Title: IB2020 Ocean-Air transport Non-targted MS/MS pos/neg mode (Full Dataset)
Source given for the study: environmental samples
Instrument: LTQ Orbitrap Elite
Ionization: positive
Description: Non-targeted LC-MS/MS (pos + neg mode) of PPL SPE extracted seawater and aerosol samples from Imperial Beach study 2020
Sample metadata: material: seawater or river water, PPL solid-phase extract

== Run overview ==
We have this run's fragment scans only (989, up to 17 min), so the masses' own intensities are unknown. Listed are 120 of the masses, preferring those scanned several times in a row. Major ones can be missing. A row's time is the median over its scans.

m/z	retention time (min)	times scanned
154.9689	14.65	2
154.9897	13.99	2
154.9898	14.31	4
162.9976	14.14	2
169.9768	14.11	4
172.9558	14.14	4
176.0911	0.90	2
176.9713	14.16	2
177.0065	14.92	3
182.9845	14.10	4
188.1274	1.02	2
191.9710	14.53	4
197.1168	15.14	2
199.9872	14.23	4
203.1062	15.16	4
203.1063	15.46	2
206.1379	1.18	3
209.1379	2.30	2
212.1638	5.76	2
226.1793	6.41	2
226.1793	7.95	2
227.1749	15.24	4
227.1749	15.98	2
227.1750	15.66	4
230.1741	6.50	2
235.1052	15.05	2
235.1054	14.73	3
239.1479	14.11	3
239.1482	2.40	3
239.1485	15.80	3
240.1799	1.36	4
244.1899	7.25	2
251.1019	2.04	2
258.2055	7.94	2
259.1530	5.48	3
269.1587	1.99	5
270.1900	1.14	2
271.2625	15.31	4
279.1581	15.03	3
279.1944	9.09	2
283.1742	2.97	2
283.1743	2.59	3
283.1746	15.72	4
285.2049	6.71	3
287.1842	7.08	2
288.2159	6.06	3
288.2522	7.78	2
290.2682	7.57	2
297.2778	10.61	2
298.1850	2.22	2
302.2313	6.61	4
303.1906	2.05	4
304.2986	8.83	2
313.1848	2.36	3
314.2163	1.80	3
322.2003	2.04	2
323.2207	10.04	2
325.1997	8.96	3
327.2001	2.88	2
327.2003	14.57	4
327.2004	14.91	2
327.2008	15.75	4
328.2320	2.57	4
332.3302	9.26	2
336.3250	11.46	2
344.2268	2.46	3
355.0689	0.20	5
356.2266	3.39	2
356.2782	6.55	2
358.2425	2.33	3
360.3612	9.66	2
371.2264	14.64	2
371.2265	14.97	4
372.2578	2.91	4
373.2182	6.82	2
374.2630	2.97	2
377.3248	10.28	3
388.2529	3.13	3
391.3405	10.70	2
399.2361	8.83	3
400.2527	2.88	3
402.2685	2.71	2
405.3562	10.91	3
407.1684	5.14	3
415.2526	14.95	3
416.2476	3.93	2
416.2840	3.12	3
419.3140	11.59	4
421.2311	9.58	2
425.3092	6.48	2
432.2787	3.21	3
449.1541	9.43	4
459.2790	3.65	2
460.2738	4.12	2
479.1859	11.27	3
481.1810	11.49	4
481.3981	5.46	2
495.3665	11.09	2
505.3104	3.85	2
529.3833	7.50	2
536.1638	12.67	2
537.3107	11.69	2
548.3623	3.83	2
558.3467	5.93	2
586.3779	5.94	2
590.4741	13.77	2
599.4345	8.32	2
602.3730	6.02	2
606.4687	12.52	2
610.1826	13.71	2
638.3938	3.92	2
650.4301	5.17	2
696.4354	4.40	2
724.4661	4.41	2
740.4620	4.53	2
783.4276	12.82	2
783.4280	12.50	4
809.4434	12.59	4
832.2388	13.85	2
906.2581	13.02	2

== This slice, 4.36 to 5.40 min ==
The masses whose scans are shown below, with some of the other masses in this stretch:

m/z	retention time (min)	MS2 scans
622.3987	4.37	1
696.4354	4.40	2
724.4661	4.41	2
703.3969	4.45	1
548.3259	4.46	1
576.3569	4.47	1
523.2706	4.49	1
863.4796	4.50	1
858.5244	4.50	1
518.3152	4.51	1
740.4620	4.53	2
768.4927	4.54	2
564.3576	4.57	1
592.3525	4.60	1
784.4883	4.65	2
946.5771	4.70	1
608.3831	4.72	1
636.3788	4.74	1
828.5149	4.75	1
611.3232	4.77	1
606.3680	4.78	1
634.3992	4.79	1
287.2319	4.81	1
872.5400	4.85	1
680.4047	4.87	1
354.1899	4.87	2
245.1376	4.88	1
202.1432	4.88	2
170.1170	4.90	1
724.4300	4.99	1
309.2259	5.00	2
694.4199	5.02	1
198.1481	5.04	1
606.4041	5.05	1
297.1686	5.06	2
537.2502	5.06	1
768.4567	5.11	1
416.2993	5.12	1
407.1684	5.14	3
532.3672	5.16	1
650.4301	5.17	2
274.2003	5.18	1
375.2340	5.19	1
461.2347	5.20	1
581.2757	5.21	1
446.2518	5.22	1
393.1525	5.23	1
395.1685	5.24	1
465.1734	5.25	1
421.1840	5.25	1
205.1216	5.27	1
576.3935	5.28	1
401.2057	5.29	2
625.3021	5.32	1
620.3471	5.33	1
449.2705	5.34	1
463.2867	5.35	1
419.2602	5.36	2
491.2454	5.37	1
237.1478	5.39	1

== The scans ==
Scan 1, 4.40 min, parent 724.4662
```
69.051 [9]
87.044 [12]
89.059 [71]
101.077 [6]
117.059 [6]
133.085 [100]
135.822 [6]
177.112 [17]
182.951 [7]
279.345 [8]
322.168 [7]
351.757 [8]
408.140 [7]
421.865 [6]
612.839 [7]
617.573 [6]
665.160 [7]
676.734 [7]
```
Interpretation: Fragments with one fitting formula: 133.085 C6H13O3+, 89.059 C4H9O2+, 87.044 C4H7O2+. Formula candidates: C36H72NO9P2+, score 0.20.

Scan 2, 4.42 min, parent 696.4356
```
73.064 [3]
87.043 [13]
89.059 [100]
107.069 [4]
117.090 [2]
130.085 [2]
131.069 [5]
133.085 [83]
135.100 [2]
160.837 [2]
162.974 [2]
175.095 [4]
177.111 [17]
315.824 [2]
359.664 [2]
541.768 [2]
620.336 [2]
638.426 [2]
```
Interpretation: [M+NH4]+ of C30H62O16, probably HO-PEG15-OH, OCCOCCOCCOCCOCCOCCOCCOCCOCCOCCOCCOCCOCCOCCOCCO. Likely class: Organooxygen compounds.
Chance of each structure for C30H62O16 [M+NH4]+: HO-PEG15-OH, OCCOCCOCCOCCOCCOCCOCCOCCOCCOCCOCCOCCOCCOCCOCCO, p=0.89 | not listed, p=0.11
Fragment ions: 177.111 C8H17O4+ | 175.095 C8H15O4+ | 133.085 C6H13O3+ | 131.069 C6H11O3+ | 89.059 C4H9O2+ | 87.043 C4H7O2+

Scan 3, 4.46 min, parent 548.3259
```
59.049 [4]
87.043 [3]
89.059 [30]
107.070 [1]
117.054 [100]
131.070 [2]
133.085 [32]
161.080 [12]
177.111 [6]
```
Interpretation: [M+NH4]+ of C23H46O13, probably COC(=O)COCCOCCOCCOCCOCCOCCOCCOCCOCCOCCO. Likely class: Carboxylic acids and derivatives.
Chance of each structure for C23H46O13 [M+NH4]+: COC(=O)COCCOCCOCCOCCOCCOCCOCCOCCOCCOCCO, p=0.73 | O=C(O)CCOCCOCCOCCOCCOCCOCCOCCOCCOCCOCCO, p=0.04 | not listed, p=0.23
Fragment ions: 177.111 C8H17O4+ | 161.080 C7H13O4+ | 133.085 C6H13O3+ | 117.054 C5H9O3+ | 89.059 C4H9O2+

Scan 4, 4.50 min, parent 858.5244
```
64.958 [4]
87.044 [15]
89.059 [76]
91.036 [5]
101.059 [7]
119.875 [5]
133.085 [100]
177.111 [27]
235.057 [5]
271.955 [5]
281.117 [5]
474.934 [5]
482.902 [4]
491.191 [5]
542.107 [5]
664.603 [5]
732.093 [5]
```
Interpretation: Ion formula probably C37H80NO20+.
Fragment ions: 177.111 C8H17O4+ | 133.085 C6H13O3+ | 101.059 C5H9O2+ | 89.059 C4H9O2+ | 87.044 C4H7O2+

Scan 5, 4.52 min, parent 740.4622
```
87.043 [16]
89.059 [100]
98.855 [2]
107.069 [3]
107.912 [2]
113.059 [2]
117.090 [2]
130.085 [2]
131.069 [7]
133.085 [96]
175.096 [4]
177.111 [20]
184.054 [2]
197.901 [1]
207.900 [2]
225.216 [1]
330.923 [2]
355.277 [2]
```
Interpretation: [M+NH4]+ of C32H66O17, probably HO-PEG16-OH, OCCOCCOCCOCCOCCOCCOCCOCCOCCOCCOCCOCCOCCOCCOCCOCCO. Likely class: Organooxygen compounds.
Chance of each structure for C32H66O17 [M+NH4]+: HO-PEG16-OH, OCCOCCOCCOCCOCCOCCOCCOCCOCCOCCOCCOCCOCCOCCOCCOCCO, p=0.83 | not listed, p=0.17
Fragment ions: 177.111 C8H17O4+ | 133.085 C6H13O3+ | 131.069 C6H11O3+ | 89.059 C4H9O2+ | 87.043 C4H7O2+

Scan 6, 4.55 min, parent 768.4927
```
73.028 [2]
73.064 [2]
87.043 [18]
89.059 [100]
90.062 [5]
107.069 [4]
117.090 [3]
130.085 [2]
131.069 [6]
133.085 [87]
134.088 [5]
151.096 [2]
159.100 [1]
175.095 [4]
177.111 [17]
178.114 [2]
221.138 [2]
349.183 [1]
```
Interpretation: Ion C34H74NO17+, likely [M+NH4]+ of C34H70O17; structure open. Likely class: Organooxygen compounds.
Chance of each structure for C34H70O17 [M+NH4]+: CCC(CO)(COCCOCCOCCOCCOCCOCCOCCO)COCCOCCOCCOCCOCCOCCOCCO (in silico), p=0.07 | CCC(COCCOCCOCCOCCO)(COCCOCCOCCOCCOCCO)COCCOCCOCCOCCOCCO (in silico), p=0.04 | not listed, p=0.89
Fragment ions: 177.111 C8H17O4+ | 175.095 C8H15O4+ | 133.085 C6H13O3+ | 131.069 C6H11O3+ | 89.059 C4H9O2+ | 87.043 C4H7O2+

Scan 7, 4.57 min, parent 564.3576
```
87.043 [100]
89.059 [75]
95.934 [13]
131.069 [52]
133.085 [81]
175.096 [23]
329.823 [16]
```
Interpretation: [M+NH4]+ of C24H50O13, probably dodecaethylene glycol, OCCOCCOCCOCCOCCOCCOCCOCCOCCOCCOCCOCCO. Likely class: Organooxygen compounds.
Chance of each structure for C24H50O13 [M+NH4]+: dodecaethylene glycol, OCCOCCOCCOCCOCCOCCOCCOCCOCCOCCOCCOCCO, p=0.83 | not listed, p=0.17
Fragment ions: 175.096 C8H15O4+ | 133.085 C6H13O3+ | 131.069 C6H11O3+ | 89.059 C4H9O2+ | 87.043 C4H7O2+

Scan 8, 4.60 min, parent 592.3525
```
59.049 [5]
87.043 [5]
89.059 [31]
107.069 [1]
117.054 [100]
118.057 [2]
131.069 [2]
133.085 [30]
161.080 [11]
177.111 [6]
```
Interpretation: [M+NH4]+ of C25H50O14, probably COC(=O)COCCOCCOCCOCCOCCOCCOCCOCCOCCOCCOCCO. Likely class: Carboxylic acids and derivatives.
Chance of each structure for C25H50O14 [M+NH4]+: COC(=O)COCCOCCOCCOCCOCCOCCOCCOCCOCCOCCOCCO, p=0.74 | not listed, p=0.26
Fragment ions: 177.111 C8H17O4+ | 161.080 C7H13O4+ | 133.085 C6H13O3+ | 117.054 C5H9O3+ | 89.059 C4H9O2+ | 87.043 C4H7O2+ | 59.049 C3H7O+

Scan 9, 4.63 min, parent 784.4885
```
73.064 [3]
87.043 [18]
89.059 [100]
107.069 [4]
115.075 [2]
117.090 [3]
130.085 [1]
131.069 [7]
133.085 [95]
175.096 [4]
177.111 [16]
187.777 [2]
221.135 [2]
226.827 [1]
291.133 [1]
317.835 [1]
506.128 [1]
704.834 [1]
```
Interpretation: [M+NH4]+ of C34H70O18, probably HO-PEG17-OH, OCCOCCOCCOCCOCCOCCOCCOCCOCCOCCOCCOCCOCCOCCOCCOCCOCCO. Likely class: Organooxygen compounds.
Chance of each structure for C34H70O18 [M+NH4]+: HO-PEG17-OH, OCCOCCOCCOCCOCCOCCOCCOCCOCCOCCOCCOCCOCCOCCOCCOCCOCCO, p=0.87 | not listed, p=0.13
Fragment ions: 177.111 C8H17O4+ | 133.085 C6H13O3+ | 131.069 C6H11O3+ | 107.069 C4H11O3+ | 89.059 C4H9O2+ | 87.043 C4H7O2+

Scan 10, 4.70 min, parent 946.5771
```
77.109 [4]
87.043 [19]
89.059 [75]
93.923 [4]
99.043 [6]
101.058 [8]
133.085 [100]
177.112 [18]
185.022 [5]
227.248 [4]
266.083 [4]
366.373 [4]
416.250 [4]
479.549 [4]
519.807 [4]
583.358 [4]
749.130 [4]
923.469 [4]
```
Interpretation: Ion C41H88NO22+, likely [M+NH4]+ of C41H84O22; structure open.
Fragment ions: 177.112 C8H17O4+ | 133.085 C6H13O3+ | 101.058 C5H9O2+ | 99.043 C5H7O2+ | 89.059 C4H9O2+ | 87.043 C4H7O2+

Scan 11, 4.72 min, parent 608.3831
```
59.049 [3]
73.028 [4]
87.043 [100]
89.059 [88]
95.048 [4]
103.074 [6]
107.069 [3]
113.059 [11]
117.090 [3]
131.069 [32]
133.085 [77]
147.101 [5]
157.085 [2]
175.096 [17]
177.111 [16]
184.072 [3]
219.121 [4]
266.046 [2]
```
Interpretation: [M+NH4]+ of C26H54O14, probably HO-PEG13-OH, OCCOCCOCCOCCOCCOCCOCCOCCOCCOCCOCCOCCOCCO. Likely class: Organooxygen compounds.
Chance of each structure for C26H54O14 [M+NH4]+: HO-PEG13-OH, OCCOCCOCCOCCOCCOCCOCCOCCOCCOCCOCCOCCOCCO, p=0.78 | not listed, p=0.22
Fragment ions: 177.111 C8H17O4+ | 175.096 C8H15O4+ | 147.101 C7H15O3+ | 133.085 C6H13O3+ | 131.069 C6H11O3+ | 113.059 C6H9O2+ | 103.074 C5H11O2+ | 89.059 C4H9O2+ | 87.043 C4H7O2+

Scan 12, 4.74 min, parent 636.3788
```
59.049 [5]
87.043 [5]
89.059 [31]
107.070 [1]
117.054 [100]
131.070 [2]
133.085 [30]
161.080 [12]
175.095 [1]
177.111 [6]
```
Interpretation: [M+NH4]+ of C27H54O15, probably COC(=O)COCCOCCOCCOCCOCCOCCOCCOCCOCCOCCOCCOCCO. Likely class: Carboxylic acids and derivatives.
Chance of each structure for C27H54O15 [M+NH4]+: COC(=O)COCCOCCOCCOCCOCCOCCOCCOCCOCCOCCOCCOCCO, p=0.74 | O=C(O)CCOCCOCCOCCOCCOCCOCCOCCOCCOCCOCCOCCOCCO, p=0.06 | not listed, p=0.20
Fragment ions: 177.111 C8H17O4+ | 161.080 C7H13O4+ | 133.085 C6H13O3+ | 117.054 C5H9O3+ | 89.059 C4H9O2+ | 87.043 C4H7O2+ | 59.049 C3H7O+

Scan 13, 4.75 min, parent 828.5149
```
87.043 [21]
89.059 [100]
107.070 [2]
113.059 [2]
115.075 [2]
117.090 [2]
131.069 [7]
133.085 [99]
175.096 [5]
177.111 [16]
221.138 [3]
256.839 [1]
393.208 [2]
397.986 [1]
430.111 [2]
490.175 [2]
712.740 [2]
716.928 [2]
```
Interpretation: Tentatively OCCOCCOCCOCCOCCOCCOCCOCCOCCOCCOCCOCCOCCOCCOCCOCCOCCOCCO (C36H74O19, [M+NH4]+). Likely class: Organooxygen compounds.
Chance of each structure for C36H74O19 [M+NH4]+: OCCOCCOCCOCCOCCOCCOCCOCCOCCOCCOCCOCCOCCOCCOCCOCCOCCOCCO, p=0.70 | not listed, p=0.30
Fragment ions: 177.111 C8H17O4+ | 175.096 C8H15O4+ | 133.085 C6H13O3+ | 131.069 C6H11O3+ | 89.059 C4H9O2+ | 87.043 C4H7O2+

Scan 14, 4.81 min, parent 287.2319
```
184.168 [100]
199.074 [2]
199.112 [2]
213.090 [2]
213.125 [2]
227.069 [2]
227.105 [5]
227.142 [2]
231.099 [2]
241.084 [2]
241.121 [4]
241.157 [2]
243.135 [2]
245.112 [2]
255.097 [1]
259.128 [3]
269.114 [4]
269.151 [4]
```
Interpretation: Ion formula probably C15H31N2O3+. This scan alone may not settle the call.
Fragment ions: 184.168 C11H22NO+

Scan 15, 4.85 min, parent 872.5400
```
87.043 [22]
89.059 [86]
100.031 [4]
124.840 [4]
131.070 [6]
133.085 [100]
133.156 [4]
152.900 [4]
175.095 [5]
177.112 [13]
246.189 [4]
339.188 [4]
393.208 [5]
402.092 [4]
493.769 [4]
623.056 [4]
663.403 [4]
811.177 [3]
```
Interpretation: [M+NH4]+ of C38H78O20, probably OCCOCCOCCOCCOCCOCCOCCOCCOCCOCCOCCOCCOCCOCCOCCOCCOCCOCCOCCO. Likely class: Organooxygen compounds.
Chance of each structure for C38H78O20 [M+NH4]+: OCCOCCOCCOCCOCCOCCOCCOCCOCCOCCOCCOCCOCCOCCOCCOCCOCCOCCOCCO, p=0.71 | not listed, p=0.29
Fragment ions: 393.208 C18H33O9+ | 177.112 C8H17O4+ | 175.095 C8H15O4+ | 133.085 C6H13O3+ | 89.059 C4H9O2+ | 87.043 C4H7O2+

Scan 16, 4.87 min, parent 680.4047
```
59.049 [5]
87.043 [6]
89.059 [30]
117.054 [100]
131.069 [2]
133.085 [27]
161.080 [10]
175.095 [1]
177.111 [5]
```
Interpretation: Tentatively COC(=O)COCCOCCOCCOCCOCCOCCOCCOCCOCCOCCOCCOCCOCCO (C29H58O16, [M+NH4]+). Likely class: Carboxylic acids and derivatives.
Chance of each structure for C29H58O16 [M+NH4]+: COC(=O)COCCOCCOCCOCCOCCOCCOCCOCCOCCOCCOCCOCCOCCO, p=0.69 | O=C(O)CCOCCOCCOCCOCCOCCOCCOCCOCCOCCOCCOCCOCCOCCO, p=0.03 | not listed, p=0.28
Fragment ions: 177.111 C8H17O4+ | 161.080 C7H13O4+ | 133.085 C6H13O3+ | 117.054 C5H9O3+ | 89.059 C4H9O2+ | 87.043 C4H7O2+ | 59.049 C3H7O+

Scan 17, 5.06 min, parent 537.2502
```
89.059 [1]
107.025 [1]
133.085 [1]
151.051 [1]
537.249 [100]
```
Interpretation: Ion formula probably C22H42NaO13+. Another ion of the same compound would help confirm this.
Fragment ions: 537.249 C22H42NaO13+ (precursor) | 133.085 C6H13O3+ | 89.059 C4H9O2+

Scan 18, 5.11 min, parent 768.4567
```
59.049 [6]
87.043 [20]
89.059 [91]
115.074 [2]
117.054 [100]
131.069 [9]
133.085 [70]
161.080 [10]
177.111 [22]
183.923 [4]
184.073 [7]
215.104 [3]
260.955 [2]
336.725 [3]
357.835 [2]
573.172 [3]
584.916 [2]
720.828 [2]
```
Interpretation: Tentatively COC(=O)COCCOCCOCCOCCOCCOCCOCCOCCOCCOCCOCCOCCOCCOCCOCCO (C33H66O18, [M+NH4]+). Likely class: Carboxylic acids and derivatives.
Chance of each structure for C33H66O18 [M+NH4]+: COC(=O)COCCOCCOCCOCCOCCOCCOCCOCCOCCOCCOCCOCCOCCOCCOCCO, p=0.51 | O=C(O)CCOCCOCCOCCOCCOCCOCCOCCOCCOCCOCCOCCOCCOCCOCCOCCO, p=0.09 | not listed, p=0.40
Fragment ions: 177.111 C8H17O4+ | 161.080 C7H13O4+ | 133.085 C6H13O3+ | 131.069 C6H11O3+ | 117.054 C5H9O3+ | 89.059 C4H9O2+ | 87.043 C4H7O2+ | 59.049 C3H7O+

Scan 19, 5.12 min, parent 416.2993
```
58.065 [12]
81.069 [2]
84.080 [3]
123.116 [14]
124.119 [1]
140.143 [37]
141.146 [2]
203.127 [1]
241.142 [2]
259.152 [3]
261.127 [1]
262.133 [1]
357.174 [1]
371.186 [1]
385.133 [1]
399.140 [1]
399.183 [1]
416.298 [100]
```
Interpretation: Ion formula probably C22H42NO6+.
Fragment ions: 416.298 C22H42NO6+ (precursor) | 259.152 C13H23O5+ | 241.142 C13H21O4+ | 140.143 C9H18N+ | 123.116 C9H15+ | 84.080 C5H10N+ | 81.069 C6H9+ | 58.065 C3H8N+

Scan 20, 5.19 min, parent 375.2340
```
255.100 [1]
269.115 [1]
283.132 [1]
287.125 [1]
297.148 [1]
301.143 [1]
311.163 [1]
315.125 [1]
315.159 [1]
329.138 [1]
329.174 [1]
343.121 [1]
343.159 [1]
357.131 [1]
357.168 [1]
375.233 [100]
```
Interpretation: Composition C17H36NaO7+; not identified further. Another ion of the same compound would help confirm this.

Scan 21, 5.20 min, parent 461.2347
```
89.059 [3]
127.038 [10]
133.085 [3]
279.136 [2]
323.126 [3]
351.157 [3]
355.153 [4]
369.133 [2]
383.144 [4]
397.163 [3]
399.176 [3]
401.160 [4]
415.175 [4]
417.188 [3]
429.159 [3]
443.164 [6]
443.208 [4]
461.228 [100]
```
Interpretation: Fragments with one fitting formula: 133.085 C6H13O3+, 127.038 C6H7O3+, 89.059 C4H9O2+.

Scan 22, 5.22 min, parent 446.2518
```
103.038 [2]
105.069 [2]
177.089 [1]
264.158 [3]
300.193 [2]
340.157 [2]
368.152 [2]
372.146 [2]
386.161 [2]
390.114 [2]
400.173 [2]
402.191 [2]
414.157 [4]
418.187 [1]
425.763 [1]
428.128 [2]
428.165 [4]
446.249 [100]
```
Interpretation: Losses from the precursor: C6H10O4 to 300.193. Fragments with one fitting formula: 105.069 C8H9+, 103.038 C4H7O3+.

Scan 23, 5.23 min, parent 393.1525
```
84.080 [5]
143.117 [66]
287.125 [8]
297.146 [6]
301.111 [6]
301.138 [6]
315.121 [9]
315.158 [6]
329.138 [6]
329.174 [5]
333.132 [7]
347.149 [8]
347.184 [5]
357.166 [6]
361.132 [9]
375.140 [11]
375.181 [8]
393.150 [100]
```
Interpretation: Ion formula probably C20H25O8+.

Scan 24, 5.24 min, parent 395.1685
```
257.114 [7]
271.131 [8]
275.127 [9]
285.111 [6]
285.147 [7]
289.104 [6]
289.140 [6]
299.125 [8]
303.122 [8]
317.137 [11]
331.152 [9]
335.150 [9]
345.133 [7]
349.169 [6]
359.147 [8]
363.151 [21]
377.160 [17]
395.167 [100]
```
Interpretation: Ion C20H27O8+, likely [M+H]+ of C20H26O8; structure open.
Fragment ions: 395.167 C20H27O8+ (precursor) | 359.147 C20H23O6+ | 331.152 C19H23O5+ | 317.137 C18H21O5+ | 303.122 C17H19O5+ | 299.125 C18H19O4+ | 289.104 C16H17O5+ | 285.147 C18H21O3+ | 285.111 C17H17O4+ | 275.127 C16H19O4+ | 271.131 C17H19O3+

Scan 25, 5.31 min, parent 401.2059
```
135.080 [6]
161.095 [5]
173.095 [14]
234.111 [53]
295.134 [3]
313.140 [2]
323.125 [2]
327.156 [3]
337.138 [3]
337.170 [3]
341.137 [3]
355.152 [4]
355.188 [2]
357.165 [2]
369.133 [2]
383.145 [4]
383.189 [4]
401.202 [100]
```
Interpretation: Fragments with one fitting formula: 135.080 C9H11O+. Formula candidates: C22H29N2O5+, score 0.47.

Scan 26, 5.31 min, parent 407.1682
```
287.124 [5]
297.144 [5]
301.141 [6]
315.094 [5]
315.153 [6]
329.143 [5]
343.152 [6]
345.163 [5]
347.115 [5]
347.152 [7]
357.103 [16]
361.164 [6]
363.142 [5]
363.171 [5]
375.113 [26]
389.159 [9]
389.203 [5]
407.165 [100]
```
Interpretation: Ion C21H27O8+, likely [M+H]+ of C21H26O8; structure open.

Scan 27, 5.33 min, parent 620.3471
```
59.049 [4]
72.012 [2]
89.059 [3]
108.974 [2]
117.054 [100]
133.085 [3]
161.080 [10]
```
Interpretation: Tentatively COC(=O)COCCOCCOCCOCCOCCOCCOCCOCCOCCOCCOCC(=O)OC (C26H50O15, [M+NH4]+). Likely class: Carboxylic acids and derivatives.
Chance of each structure for C26H50O15 [M+NH4]+: COC(=O)COCCOCCOCCOCCOCCOCCOCCOCCOCCOCCOCC(=O)OC, p=0.61 | O=C(O)CCOCCOCCOCCOCCOCCOCCOCCOCCOCCOCCOCCC(=O)O, p=0.04 | not listed, p=0.35
Fragment ions: 161.080 C7H13O4+ | 117.054 C5H9O3+ | 59.049 C3H7O+

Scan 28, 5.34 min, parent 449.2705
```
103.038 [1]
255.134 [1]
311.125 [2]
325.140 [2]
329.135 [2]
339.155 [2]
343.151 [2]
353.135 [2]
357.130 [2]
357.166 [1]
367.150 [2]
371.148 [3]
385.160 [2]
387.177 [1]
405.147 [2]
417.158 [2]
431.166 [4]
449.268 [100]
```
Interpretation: Composition C20H42NaO9+; not identified further. Another ion of the same compound would help confirm this.

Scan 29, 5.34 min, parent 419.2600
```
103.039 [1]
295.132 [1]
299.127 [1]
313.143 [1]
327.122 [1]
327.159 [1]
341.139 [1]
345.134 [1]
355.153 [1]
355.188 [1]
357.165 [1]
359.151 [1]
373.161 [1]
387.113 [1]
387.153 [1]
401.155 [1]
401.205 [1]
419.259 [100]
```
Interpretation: Composition C19H40NaO8+; not identified further. Another ion of the same compound would help confirm this.

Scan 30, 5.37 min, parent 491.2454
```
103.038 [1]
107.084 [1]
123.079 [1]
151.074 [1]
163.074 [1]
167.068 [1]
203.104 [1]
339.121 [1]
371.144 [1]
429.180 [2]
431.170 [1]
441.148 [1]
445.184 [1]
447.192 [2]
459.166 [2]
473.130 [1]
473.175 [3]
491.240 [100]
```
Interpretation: Fragments with one fitting formula: 151.074 C9H11O2+, 123.079 C8H11O+, 107.084 C8H11+, 103.038 C4H7O3+.

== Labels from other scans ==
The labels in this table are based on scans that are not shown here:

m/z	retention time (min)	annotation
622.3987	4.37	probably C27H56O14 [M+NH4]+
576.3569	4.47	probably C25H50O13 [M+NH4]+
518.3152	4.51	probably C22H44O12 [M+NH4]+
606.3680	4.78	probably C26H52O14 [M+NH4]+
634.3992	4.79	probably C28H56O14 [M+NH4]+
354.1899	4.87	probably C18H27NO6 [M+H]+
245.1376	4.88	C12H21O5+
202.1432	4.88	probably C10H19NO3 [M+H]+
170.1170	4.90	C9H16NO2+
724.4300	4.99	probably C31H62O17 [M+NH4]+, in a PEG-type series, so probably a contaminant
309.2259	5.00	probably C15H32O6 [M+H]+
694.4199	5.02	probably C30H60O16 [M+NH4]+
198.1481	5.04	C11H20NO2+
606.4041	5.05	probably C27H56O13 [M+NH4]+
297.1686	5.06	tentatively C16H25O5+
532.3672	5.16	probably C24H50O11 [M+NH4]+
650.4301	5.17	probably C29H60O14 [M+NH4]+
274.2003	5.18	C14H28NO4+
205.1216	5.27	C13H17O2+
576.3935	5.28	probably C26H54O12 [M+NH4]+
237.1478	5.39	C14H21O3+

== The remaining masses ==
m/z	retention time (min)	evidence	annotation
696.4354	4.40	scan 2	likely HO-PEG15-OH, C30H62O16 [M+NH4]+, usually a lab contaminant
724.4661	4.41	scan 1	unlabelled
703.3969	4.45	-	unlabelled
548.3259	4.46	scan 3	likely COC(=O)COCCOCCOCCOCCOCCOCCOCCOCCOCCOCCO, C23H46O13 [M+NH4]+, usually a lab contaminant
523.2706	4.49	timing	probably [M+Na]+ of the molecule that gives 518.3152 (C22H44O12)
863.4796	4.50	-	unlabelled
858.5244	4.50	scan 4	tentatively C37H80NO20+
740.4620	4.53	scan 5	likely HO-PEG16-OH, C32H66O17 [M+NH4]+, usually a lab contaminant
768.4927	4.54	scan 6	probably C34H70O17 [M+NH4]+
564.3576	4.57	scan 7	likely dodecaethylene glycol, C24H50O13 [M+NH4]+, usually a lab contaminant
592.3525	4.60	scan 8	likely COC(=O)COCCOCCOCCOCCOCCOCCOCCOCCOCCOCCOCCO, C25H50O14 [M+NH4]+, usually a lab contaminant
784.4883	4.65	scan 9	likely HO-PEG17-OH, C34H70O18 [M+NH4]+, usually a lab contaminant
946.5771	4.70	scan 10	probably C41H84O22 [M+NH4]+
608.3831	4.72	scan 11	likely HO-PEG13-OH, C26H54O14 [M+NH4]+, usually a lab contaminant
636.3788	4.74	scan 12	likely COC(=O)COCCOCCOCCOCCOCCOCCOCCOCCOCCOCCOCCOCCO, C27H54O15 [M+NH4]+, usually a lab contaminant
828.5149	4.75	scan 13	tentatively OCCOCCOCCOCCOCCOCCOCCOCCOCCOCCOCCOCCOCCOCCOCCOCCOCCOCCO, C36H74O19 [M+NH4]+, usually a lab contaminant
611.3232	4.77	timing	probably [M+Na]+ of the molecule that gives 606.3680 (C26H52O14)
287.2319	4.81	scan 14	tentatively C15H31N2O3+
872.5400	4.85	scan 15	likely OCCOCCOCCOCCOCCOCCOCCOCCOCCOCCOCCOCCOCCOCCOCCOCCOCCOCCOCCO, C38H78O20 [M+NH4]+, usually a lab contaminant
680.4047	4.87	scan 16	tentatively COC(=O)COCCOCCOCCOCCOCCOCCOCCOCCOCCOCCOCCOCCOCCO, C29H58O16 [M+NH4]+, usually a lab contaminant
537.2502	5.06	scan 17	tentatively C22H42NaO13+
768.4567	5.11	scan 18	tentatively COC(=O)COCCOCCOCCOCCOCCOCCOCCOCCOCCOCCOCCOCCOCCOCCOCCO, C33H66O18 [M+NH4]+, usually a lab contaminant
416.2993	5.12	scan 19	tentatively C22H42NO6+
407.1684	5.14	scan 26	probably C21H26O8 [M+H]+
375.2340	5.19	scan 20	probably C17H36NaO7+
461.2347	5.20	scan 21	unlabelled
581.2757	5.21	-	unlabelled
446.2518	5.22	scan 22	unlabelled
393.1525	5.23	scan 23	tentatively C20H25O8+
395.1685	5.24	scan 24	probably C20H26O8 [M+H]+
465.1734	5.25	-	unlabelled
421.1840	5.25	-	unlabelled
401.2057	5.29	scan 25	unlabelled
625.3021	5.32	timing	probably [M+Na]+ of the molecule that gives 620.3471 (C26H50O15), usually a lab contaminant
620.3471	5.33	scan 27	tentatively COC(=O)COCCOCCOCCOCCOCCOCCOCCOCCOCCOCCOCC(=O)OC, C26H50O15 [M+NH4]+, usually a lab contaminant
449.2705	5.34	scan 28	probably C20H42NaO9+
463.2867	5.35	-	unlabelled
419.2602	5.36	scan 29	probably C19H40NaO8+
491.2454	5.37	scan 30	unlabelled

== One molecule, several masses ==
- At 4.51 min, 2 masses probably come from one molecule, C22H44O12: 518.3152 [M+NH4]+ and 523.2706 [M+Na]+.
- At 4.78 min, 2 masses probably come from one molecule, C26H52O14: 606.3680 [M+NH4]+ and 611.3232 [M+Na]+.
- At 5.33 min, 2 masses probably come from one molecule, tentatively COC(=O)COCCOCCOCCOCCOCCOCCOCCOCCOCCOCCOCC(=O)OC (C26H50O15), usually a lab contaminant: 620.3471 [M+NH4]+ and 625.3021 [M+Na]+.